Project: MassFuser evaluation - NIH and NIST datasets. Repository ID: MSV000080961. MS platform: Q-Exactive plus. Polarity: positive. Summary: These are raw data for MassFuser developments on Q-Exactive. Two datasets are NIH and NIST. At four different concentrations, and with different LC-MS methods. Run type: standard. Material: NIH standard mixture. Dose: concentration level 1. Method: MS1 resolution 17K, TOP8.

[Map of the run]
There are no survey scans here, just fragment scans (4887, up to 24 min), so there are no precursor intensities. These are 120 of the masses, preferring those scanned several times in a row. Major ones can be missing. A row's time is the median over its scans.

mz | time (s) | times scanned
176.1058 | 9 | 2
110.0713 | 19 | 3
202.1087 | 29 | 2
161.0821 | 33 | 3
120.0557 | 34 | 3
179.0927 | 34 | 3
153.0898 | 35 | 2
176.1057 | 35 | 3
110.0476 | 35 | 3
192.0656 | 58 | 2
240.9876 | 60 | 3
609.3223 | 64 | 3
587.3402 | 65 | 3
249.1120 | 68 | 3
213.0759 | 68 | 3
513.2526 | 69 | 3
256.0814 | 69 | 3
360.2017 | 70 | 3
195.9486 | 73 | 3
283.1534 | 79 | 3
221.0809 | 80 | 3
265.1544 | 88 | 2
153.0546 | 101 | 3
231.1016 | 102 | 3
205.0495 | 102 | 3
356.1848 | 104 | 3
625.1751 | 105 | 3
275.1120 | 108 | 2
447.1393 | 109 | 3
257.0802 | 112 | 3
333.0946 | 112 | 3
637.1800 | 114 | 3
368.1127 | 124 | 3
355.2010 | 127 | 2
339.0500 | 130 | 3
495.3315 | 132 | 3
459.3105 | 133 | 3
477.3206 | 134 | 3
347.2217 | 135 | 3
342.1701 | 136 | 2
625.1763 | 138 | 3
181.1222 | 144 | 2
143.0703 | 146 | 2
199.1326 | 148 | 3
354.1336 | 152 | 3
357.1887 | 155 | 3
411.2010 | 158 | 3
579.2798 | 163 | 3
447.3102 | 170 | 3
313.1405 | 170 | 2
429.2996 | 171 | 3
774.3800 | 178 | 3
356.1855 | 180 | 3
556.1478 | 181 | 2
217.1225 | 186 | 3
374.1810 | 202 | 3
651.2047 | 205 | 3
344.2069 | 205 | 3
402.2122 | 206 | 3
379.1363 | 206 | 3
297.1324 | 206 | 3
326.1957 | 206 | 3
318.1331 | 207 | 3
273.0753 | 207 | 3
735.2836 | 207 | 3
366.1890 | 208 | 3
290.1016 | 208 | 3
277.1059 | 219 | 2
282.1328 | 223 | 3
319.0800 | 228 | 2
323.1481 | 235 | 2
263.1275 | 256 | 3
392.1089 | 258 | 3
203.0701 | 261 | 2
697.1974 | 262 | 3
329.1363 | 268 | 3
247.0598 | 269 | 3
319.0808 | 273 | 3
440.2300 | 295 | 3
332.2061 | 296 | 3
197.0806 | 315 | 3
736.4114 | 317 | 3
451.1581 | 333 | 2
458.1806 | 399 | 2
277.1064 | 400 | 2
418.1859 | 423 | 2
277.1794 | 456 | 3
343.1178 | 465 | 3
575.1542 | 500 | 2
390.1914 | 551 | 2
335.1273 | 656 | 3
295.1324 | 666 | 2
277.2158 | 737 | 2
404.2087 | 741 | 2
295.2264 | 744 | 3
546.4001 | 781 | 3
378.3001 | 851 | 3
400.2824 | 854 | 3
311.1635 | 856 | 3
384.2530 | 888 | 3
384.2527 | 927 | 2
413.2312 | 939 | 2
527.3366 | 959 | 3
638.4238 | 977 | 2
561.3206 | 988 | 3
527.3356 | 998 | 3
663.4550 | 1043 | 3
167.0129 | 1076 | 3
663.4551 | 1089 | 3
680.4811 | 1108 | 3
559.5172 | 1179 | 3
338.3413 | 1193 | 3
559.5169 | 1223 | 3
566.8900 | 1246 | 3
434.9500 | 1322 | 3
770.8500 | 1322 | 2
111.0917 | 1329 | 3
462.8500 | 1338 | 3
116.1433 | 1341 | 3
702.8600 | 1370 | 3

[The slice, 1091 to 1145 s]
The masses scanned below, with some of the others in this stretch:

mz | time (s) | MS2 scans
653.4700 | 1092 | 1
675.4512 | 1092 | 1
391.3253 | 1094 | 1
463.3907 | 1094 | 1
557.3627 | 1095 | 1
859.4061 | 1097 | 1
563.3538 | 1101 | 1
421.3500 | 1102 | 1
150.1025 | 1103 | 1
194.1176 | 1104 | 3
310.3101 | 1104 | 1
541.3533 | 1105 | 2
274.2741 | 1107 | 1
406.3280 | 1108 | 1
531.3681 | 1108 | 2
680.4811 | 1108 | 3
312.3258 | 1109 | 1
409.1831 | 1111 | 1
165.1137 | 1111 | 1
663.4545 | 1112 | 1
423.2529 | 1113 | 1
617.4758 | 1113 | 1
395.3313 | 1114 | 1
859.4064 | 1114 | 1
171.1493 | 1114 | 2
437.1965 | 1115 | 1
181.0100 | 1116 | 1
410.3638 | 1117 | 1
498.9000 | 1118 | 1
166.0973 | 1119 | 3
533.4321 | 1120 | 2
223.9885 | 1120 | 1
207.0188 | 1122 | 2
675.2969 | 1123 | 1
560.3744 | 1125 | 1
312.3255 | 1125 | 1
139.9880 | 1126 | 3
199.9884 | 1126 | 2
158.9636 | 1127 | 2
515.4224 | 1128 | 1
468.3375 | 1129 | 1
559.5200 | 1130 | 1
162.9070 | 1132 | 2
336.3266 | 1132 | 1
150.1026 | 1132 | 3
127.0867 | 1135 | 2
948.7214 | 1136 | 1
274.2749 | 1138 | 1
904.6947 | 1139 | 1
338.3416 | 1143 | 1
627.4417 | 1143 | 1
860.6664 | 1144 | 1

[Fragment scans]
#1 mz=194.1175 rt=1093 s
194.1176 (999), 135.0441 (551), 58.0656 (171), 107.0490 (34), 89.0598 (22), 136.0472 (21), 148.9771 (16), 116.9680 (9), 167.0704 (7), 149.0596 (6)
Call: [M]+ of C11H16NO2; best candidate, uncertain: (4-carboxyphenyl)methyl-trimethylazanium, C[N+](C)(C)Cc1ccc(C(=O)O)cc1. Confidence 0.58.
Assigned peaks: m/z 58.0656 C3H8N+ | m/z 107.0490 C7H7O+ loss of C4H9NO | m/z 135.0441 C8H7O2+ loss of C3H9N | m/z 194.1176 precursor
Ranked candidates for C11H16NO2 [M]+: 0.58 (4-carboxyphenyl)methyl-trimethylazanium, C[N+](C)(C)Cc1ccc(C(=O)O)cc1 | 0.06 (3-carboxyphenyl)methyl-trimethylazanium, C[N+](C)(C)Cc1cccc(C(=O)O)c1 | 0.36 not listed

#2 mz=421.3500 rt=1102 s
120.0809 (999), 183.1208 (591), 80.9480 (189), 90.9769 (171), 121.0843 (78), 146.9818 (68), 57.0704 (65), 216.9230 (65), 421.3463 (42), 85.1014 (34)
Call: Fragments with one fitting formula: 120.0809 C8H10N+, 57.0704 C4H9+. Possible markers: 120.0809 (phenylalanine immonium).

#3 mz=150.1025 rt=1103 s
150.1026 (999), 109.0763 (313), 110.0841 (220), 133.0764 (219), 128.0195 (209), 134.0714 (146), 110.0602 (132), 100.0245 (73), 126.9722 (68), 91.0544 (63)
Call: The ion is C8H12N3+. Confidence 0.99.
Assigned peaks: m/z 91.0544 C7H7+ loss of CH5N3 | m/z 109.0763 C6H9N2+ loss of C2H3N | m/z 133.0764 C8H9N2+ loss of NH3 | m/z 134.0714 C7H8N3+ loss of CH4 | m/z 150.1026 precursor

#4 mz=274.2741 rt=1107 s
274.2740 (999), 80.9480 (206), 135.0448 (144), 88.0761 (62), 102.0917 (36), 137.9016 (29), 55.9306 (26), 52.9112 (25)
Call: Ion formula probably C16H36NO2+.

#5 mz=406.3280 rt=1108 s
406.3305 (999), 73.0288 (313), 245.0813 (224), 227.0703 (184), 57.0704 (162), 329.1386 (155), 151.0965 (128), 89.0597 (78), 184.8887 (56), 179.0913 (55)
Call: Fragments with one fitting formula: 89.0597 C4H9O2+, 73.0288 C3H5O2+, 57.0704 C4H9+. Possible markers: 89.0597 (polyethylene glycol unit).

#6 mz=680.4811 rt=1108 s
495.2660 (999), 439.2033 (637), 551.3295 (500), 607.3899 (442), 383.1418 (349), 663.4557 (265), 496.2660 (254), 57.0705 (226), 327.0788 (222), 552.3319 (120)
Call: [M+NH4]+ of C42H63O4P, probably Tris(2,4-di-tert-butylphenyl)phosphate, CC(C)(C)c1ccc(OP(=O)(Oc2ccc(C(C)(C)C)cc2C(C)(C)C)Oc2ccc(C(C)(C)C)cc2C(C)(C)C)c(C(C)(C)C)c1. Confidence 0.85. Likely class: Organic phosphoric acids and derivatives.
Assigned peaks: m/z 57.0705 C4H9+ from *C(C)(C)C | m/z 383.1418 C22H24O4P+ | m/z 439.2033 C26H32O4P+ | m/z 495.2660 C30H40O4P+ | m/z 551.3295 C34H48O4P+ | m/z 607.3899 C38H56O4P+ loss of C4H11N | m/z 663.4557 C42H64O4P+ loss of NH3
Ranked candidates for C42H63O4P [M+NH4]+: 0.85 Tris(2,4-di-tert-butylphenyl)phosphate, CC(C)(C)c1ccc(OP(=O)(Oc2ccc(C(C)(C)C)cc2C(C)(C)C)Oc2ccc(C(C)(C)C)cc2C(C)(C)C)c(C(C)(C)C)c1 | 0.15 not listed

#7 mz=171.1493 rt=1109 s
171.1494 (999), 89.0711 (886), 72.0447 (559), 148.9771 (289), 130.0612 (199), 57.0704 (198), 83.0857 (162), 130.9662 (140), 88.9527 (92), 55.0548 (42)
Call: [M+H]+ of C9H18N2O, probably 3-Cyclohexyl-1,1-dimethylurea, CN(C)C(=O)NC1CCCCC1. Confidence 0.74.
Assigned peaks: m/z 55.0548 C4H7+ | m/z 57.0704 C4H9+ | m/z 72.0447 C3H6NO+ loss of C6H13N | m/z 83.0857 C6H11+ from *C1CCCCC1 | m/z 89.0711 C3H9N2O+ loss of C6H10 | m/z 171.1494 precursor
Ranked candidates for C9H18N2O [M+H]+: 0.74 3-Cyclohexyl-1,1-dimethylurea, CN(C)C(=O)NC1CCCCC1 | 0.26 not listed

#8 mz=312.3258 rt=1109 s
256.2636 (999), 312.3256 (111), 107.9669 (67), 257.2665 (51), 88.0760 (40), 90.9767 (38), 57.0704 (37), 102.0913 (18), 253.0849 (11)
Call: C20H42NO+; most likely C20H41NO as [M+H]+. No structure assigned. Confidence 0.96.
Assigned peaks: m/z 88.0760 C4H10NO+ | m/z 256.2636 C16H34NO+ loss of C4H8 | m/z 312.3256 precursor
Ranked candidates for C20H41NO [M+H]+: 0.10 Palmitamide, N-isobutyl-, CCCCCCCCCCCCCCCC(=O)NCC(C)C | 0.05 N-butylhexadecanamide, CCCCCCCCCCCCCCCC(=O)NCCCC | 0.85 not listed

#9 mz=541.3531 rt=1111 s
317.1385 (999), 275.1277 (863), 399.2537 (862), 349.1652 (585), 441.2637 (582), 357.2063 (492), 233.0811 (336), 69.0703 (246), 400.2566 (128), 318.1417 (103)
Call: C33H49O6+; most likely C33H48O6 as [M+H]+. No structure assigned. Confidence 0.99.
Assigned peaks: m/z 69.0703 C5H9+ | m/z 233.0811 C13H13O4+ | m/z 275.1277 C16H19O4+ | m/z 317.1385 C18H21O5+ | m/z 349.1652 C19H25O6+ | m/z 357.2063 C22H29O4+ | m/z 399.2537 C25H35O4+ | m/z 441.2637 C27H37O5+
Ranked candidates for C33H48O6 [M+H]+: 0.10 C=C(C)C(CC=C(C)C)CC1(CC=C(C)C)C(=O)C(C(CCC)CC(=O)OC)=C(O)C2=C1OC(C)C(C)C2=O | 0.05 C=C(C)C1CC(CC2(CC=C(C)C)C(=O)C(C(CCC)CC(=O)OC)=C3OC(C)C(C)C(=O)C3=C2O)C1(C)C (in silico) | 0.85 not listed

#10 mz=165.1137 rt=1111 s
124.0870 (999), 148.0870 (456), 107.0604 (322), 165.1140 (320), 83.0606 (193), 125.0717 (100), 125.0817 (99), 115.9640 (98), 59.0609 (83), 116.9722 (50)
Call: The ion is C8H13N4+. Confidence 1.00.
Assigned peaks: m/z 59.0609 C2H7N2+ | m/z 83.0606 C4H7N2+ loss of C4H6N2 | m/z 107.0604 C6H7N2+ loss of C2H6N2 | m/z 124.0870 C6H10N3+ loss of C2H3N | m/z 125.0817 C5H9N4+ loss of C3H4 | m/z 148.0870 C8H10N3+ loss of NH3 | m/z 165.1140 precursor

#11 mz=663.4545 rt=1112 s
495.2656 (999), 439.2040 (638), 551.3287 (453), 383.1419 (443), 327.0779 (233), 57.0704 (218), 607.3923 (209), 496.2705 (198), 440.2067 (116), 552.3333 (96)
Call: Appears at about the same time as scan 6, and together they fit one molecule, C42H63O4P, as [M+NH4]+ there and [M+H]+ here. Level 2: Tris(2,4-di-tert-butylphenyl)phosphate | C42H63O4P | [M+H]+ | CC(C)(C)c1ccc(OP(=O)(Oc2ccc(C(C)(C)C)cc2C(C)(C)C)Oc2ccc(C(C)(C)C)cc2C(C)(C)C)c(C(C)(C)C)c1. Class: Organic acids and derivatives > Organic phosphoric acids and derivatives.
Assigned peaks: m/z 327.0779 C18H16O4P+ | m/z 383.1419 C22H24O4P+ | m/z 439.2040 C26H32O4P+ | m/z 495.2656 C30H40O4P+ | m/z 551.3287 C34H48O4P+ | m/z 607.3923 C38H56O4P+ loss of C4H8

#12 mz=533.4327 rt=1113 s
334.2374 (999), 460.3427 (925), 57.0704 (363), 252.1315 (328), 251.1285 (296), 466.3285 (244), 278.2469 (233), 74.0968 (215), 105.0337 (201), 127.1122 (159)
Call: Fragments with one fitting formula: 127.1122 C8H15O+, 74.0968 C4H12N+, 57.0704 C4H9+. Tentative formulas, best first: C32H57N2O4+, score 0.10.

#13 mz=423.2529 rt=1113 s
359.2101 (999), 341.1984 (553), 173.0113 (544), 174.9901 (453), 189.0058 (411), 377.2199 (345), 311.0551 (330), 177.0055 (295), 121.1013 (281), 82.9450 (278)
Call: Fragments with one fitting formula: 121.1013 C9H13+.

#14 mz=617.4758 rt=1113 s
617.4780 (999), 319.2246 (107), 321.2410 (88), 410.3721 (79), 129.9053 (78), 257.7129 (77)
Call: Ion formula probably C36H66NaO6+.

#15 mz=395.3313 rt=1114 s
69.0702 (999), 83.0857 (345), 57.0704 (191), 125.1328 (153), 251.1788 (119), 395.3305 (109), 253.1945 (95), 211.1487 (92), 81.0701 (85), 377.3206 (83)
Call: The ion is C28H43O+. Confidence 1.00. Likely class: Steroids and steroid derivatives.
Assigned peaks: m/z 57.0704 C4H9+ | m/z 69.0702 C5H9+ | m/z 81.0701 C6H9+ | m/z 83.0857 C6H11+ | m/z 125.1328 C9H17+ | m/z 211.1487 C16H19+ | m/z 251.1788 C19H23+ | m/z 253.1945 C19H25+ | m/z 377.3206 C28H41+ loss of H2O | m/z 395.3305 precursor

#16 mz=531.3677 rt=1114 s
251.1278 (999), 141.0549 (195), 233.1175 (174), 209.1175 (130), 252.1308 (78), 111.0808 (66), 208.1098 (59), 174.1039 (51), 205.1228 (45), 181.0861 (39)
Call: Ion formula probably C32H51O6+. Confidence 0.63.
Assigned peaks: m/z 111.0808 C7H11O+ | m/z 141.0549 C7H9O3+ | m/z 205.1228 C13H17O2+ | m/z 209.1175 C12H17O3+ | m/z 233.1175 C14H17O3+ | m/z 251.1278 C14H19O4+

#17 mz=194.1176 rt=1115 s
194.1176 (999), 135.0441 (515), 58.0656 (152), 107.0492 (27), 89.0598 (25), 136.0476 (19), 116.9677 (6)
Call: [M]+ of C11H16NO2; best candidate, uncertain: (4-carboxyphenyl)methyl-trimethylazanium, C[N+](C)(C)Cc1ccc(C(=O)O)cc1. Confidence 0.58.
Assigned peaks: m/z 58.0656 C3H8N+ | m/z 107.0492 C7H7O+ loss of C4H9NO | m/z 135.0441 C8H7O2+ loss of C3H9N | m/z 194.1176 precursor
Ranked candidates for C11H16NO2 [M]+: 0.58 (4-carboxyphenyl)methyl-trimethylazanium, C[N+](C)(C)Cc1ccc(C(=O)O)cc1 | 0.06 (3-carboxyphenyl)methyl-trimethylazanium, C[N+](C)(C)Cc1cccc(C(=O)O)c1 | 0.36 not listed

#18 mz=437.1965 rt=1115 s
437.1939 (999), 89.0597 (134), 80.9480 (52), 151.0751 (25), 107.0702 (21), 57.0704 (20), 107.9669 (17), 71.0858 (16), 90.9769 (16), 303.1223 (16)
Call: Fragments with one fitting formula: 107.0702 C4H11O3+, 89.0597 C4H9O2+, 71.0858 C5H11+, 57.0704 C4H9+. Possible markers: 89.0597 (polyethylene glycol unit).

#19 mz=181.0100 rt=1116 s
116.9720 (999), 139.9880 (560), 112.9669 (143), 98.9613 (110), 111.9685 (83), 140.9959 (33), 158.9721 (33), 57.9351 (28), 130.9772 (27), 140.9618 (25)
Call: Likely inorganic or metal-containing ion. This scan alone may not settle the call. Confidence 0.78.

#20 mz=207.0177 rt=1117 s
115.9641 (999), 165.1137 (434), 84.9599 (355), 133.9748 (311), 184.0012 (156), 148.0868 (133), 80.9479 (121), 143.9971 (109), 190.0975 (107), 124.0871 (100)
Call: Unassigned.

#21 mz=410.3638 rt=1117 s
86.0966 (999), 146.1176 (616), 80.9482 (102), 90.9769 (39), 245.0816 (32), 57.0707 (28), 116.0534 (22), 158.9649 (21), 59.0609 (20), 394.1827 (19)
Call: C25H48NO3+; most likely C25H47NO3 as [M+H]+. No structure assigned. Confidence 0.77. Likely class: Carboxylic acids and derivatives.
Assigned peaks: m/z 86.0966 C5H12N+ | m/z 146.1176 C7H16NO2+

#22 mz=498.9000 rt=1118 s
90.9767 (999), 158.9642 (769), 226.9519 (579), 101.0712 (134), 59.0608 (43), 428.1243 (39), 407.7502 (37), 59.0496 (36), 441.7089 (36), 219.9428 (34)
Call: Likely salt cluster ion. Confidence 0.96.

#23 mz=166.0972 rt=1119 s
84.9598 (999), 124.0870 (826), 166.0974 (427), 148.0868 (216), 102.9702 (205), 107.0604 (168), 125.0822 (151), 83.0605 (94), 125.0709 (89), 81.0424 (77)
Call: Ion formula probably C8H12N3O+.

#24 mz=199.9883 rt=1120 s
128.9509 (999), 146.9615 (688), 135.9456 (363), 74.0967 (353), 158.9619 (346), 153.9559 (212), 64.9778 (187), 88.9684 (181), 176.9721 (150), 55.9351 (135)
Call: Likely inorganic or metal-containing ion. Confidence 0.80.

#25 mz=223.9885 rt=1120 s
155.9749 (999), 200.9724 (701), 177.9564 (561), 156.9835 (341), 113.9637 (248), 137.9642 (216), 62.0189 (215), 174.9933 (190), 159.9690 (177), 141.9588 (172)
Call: Likely inorganic or metal-containing ion. Confidence 0.80.

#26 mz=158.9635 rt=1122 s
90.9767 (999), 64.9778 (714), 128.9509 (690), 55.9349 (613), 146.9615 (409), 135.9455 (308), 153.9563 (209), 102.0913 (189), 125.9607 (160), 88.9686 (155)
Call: Likely salt cluster ion. Confidence 0.80.

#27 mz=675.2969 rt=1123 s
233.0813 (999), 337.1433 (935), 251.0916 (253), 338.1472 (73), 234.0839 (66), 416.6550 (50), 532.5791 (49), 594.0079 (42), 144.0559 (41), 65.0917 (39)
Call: Tentative formulas, best first: C30H47N2O15+, score 0.09.

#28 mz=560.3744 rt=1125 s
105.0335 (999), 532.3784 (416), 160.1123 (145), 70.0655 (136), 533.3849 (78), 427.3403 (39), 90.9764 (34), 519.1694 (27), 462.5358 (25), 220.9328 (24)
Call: Neutral losses: CO to 532.3784. Fragments with one fitting formula: 160.1123 C11H14N+, 70.0655 C4H8N+. Tentative formulas, best first: C36H50NO4+, score 0.29.

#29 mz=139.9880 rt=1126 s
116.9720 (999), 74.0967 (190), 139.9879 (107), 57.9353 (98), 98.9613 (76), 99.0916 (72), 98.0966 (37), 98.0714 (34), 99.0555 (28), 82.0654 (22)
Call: Reads as nickel adduct ion (NiC4H6N2+). Confidence 0.60.

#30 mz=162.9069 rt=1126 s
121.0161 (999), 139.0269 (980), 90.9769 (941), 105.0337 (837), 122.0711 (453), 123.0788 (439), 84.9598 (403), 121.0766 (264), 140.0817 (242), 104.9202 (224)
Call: Not annotated.

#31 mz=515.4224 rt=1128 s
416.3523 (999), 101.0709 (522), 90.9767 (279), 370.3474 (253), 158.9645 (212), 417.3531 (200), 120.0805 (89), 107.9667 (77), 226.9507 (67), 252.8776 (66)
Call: Ion formula probably C32H55N2O3+. This ion alone may not settle the call. Confidence 0.58.
Assigned peaks: m/z 101.0709 C4H9N2O+ | m/z 120.0805 C8H10N+ | m/z 370.3474 C26H44N+ | m/z 416.3523 C27H46NO2+ loss of C5H9NO

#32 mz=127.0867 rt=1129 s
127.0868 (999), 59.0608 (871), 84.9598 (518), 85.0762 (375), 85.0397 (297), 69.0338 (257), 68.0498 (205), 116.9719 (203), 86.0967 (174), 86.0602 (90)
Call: C6H11N2O+; most likely C6H10N2O as [M+H]+. No structure assigned. Confidence 0.88.
Assigned peaks: m/z 59.0608 C2H7N2+ loss of C4H4O | m/z 68.0498 C4H6N+ loss of C2H5NO | m/z 69.0338 C4H5O+ loss of C2H6N2 | m/z 85.0397 C3H5N2O+ loss of C3H6 | m/z 85.0762 C4H9N2+ loss of C2H2O | m/z 86.0602 C4H8NO+ loss of C2H3N | m/z 127.0868 precursor
Ranked candidates for C6H10N2O [M+H]+: 0.43 2,4-dimethyl-4,5-dihydro-1H-pyrimidin-6-one, CC1=NC(C)CC(=O)N1 | 0.05 2-methyl-1,4,5,6-tetrahydro-1,3-diazepin-7-one, CC1=NCCCC(=O)N1 | 0.03 CC=CC(=O)NC(C)=N (in silico) | 0.49 not listed

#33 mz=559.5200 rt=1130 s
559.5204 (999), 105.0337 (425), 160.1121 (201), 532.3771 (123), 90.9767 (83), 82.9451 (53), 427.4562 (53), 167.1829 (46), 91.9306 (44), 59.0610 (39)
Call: Ion formula probably C34H68N2NaO2+. This ion alone may not settle the call. Confidence 0.71.
Assigned peaks: m/z 59.0610 C2H7N2+ | m/z 105.0337 C7H5O+ | m/z 160.1121 C11H14N+ | m/z 559.5204 precursor

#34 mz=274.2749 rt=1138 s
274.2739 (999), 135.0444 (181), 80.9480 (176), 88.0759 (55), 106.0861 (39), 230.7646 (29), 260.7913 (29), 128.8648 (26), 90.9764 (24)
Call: Ion formula probably C16H36NO2+. This scan alone may not settle the call.

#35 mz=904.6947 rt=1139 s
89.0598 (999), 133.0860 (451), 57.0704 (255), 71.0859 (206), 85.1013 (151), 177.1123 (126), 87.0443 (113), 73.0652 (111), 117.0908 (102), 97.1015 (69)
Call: C46H98NO15+; most likely C46H94O15 as [M+NH4]+. No structure assigned. Confidence 0.94. Likely class: Organooxygen compounds.
Assigned peaks: m/z 57.0704 C4H9+ | m/z 71.0859 C5H11+ | m/z 73.0652 C4H9O+ | m/z 85.1013 C6H13+ | m/z 87.0443 C4H7O2+ | m/z 89.0598 C4H9O2+ | m/z 97.1015 C7H13+ | m/z 117.0908 C6H13O2+ | m/z 133.0860 C6H13O3+ | m/z 177.1123 C8H17O4+
Ranked candidates for C46H94O15 [M+NH4]+: 0.49 CCCCCCCCCCCCCCCCCCOCCOCCOCCOCCOCCOCCOCCOCCOCCOCCOCCOCCOCCOCCO | 0.51 not listed

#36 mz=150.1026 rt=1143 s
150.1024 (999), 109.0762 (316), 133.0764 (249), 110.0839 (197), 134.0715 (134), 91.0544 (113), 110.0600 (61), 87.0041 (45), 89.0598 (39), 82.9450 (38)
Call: The ion is C8H12N3+. Confidence 0.99.
Assigned peaks: m/z 91.0544 C7H7+ loss of CH5N3 | m/z 109.0762 C6H9N2+ loss of C2H3N | m/z 133.0764 C8H9N2+ loss of NH3 | m/z 134.0715 C7H8N3+ loss of CH4 | m/z 150.1024 precursor

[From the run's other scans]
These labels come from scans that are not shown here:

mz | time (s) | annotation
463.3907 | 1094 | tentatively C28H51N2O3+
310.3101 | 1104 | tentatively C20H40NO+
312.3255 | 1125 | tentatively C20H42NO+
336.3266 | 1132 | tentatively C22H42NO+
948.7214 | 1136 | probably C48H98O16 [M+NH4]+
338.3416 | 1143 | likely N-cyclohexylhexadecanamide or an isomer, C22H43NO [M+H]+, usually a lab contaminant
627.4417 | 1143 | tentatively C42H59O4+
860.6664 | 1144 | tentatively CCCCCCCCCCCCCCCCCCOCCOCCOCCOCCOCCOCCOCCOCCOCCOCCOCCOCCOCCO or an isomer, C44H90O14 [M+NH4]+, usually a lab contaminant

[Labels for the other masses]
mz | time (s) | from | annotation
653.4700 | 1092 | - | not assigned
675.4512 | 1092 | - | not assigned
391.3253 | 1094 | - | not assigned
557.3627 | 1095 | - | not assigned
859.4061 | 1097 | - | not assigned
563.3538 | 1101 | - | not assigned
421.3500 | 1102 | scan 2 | not assigned
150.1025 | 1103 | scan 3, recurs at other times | C8H12N3+ (perhaps background, or a peak's tail)
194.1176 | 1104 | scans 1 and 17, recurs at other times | tentatively (4-carboxyphenyl)methyl-trimethylazanium, C11H16NO2 [M]+, usually a lab contaminant (perhaps background, or a peak's tail)
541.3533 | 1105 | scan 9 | probably C33H48O6 [M+H]+
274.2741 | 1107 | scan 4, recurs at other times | tentatively C16H36NO2+ (perhaps background, or a peak's tail)
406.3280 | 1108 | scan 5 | not assigned
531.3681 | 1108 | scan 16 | tentatively C32H51O6+
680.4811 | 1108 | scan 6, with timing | probably [M+NH4]+ of the molecule that gives 663.4545 (putatively Tris(2,4-di-tert-butylphenyl)phosphate), usually a lab contaminant
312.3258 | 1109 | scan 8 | probably C20H41NO [M+H]+
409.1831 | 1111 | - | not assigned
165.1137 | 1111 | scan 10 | C8H13N4+
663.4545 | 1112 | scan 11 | putatively Tris(2,4-di-tert-butylphenyl)phosphate, C42H63O4P [M+H]+, usually a lab contaminant
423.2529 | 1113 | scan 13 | not assigned
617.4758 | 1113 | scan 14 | tentatively C36H66NaO6+
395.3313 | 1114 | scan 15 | C28H43O+
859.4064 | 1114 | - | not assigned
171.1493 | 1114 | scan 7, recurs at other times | likely 3-Cyclohexyl-1,1-dimethylurea, C9H18N2O [M+H]+ (perhaps background, or a peak's tail)
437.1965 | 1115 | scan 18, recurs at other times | not assigned (perhaps background, or a peak's tail)
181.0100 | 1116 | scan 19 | probably an inorganic or metal-containing ion
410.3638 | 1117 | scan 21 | probably C25H47NO3 [M+H]+
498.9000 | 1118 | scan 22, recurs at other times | probably a salt cluster ion (perhaps background, or a peak's tail)
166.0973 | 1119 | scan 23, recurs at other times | tentatively C8H12N3O+ (perhaps background, or a peak's tail)
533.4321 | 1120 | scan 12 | not assigned
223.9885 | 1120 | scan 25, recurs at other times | probably an inorganic or metal-containing ion (perhaps background, or a peak's tail)
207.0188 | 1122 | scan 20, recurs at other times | not assigned (perhaps background, or a peak's tail)
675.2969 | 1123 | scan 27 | not assigned
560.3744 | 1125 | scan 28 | not assigned
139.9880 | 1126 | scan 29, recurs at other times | probably a nickel adduct ion (perhaps background, or a peak's tail)
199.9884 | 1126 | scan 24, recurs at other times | probably an inorganic or metal-containing ion (perhaps background, or a peak's tail)
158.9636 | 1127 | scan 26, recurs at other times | probably a salt cluster ion (perhaps background, or a peak's tail)
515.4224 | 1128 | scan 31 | tentatively C32H55N2O3+
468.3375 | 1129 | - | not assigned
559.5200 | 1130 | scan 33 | tentatively C34H68N2NaO2+
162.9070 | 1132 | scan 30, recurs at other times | not assigned (perhaps background, or a peak's tail)
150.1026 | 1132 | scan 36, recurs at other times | C8H12N3+ (perhaps background, or a peak's tail)
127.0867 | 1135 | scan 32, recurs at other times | probably C6H10N2O [M+H]+ (perhaps background, or a peak's tail)
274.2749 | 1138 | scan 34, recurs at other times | tentatively C16H36NO2+ (perhaps background, or a peak's tail)
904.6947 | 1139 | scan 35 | probably C46H94O15 [M+NH4]+

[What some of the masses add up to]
- At 1112 s, 2 masses probably come from one molecule, putatively Tris(2,4-di-tert-butylphenyl)phosphate (C42H63O4P), usually a lab contaminant: 663.4545 [M+H]+ and 680.4811 [M+NH4]+.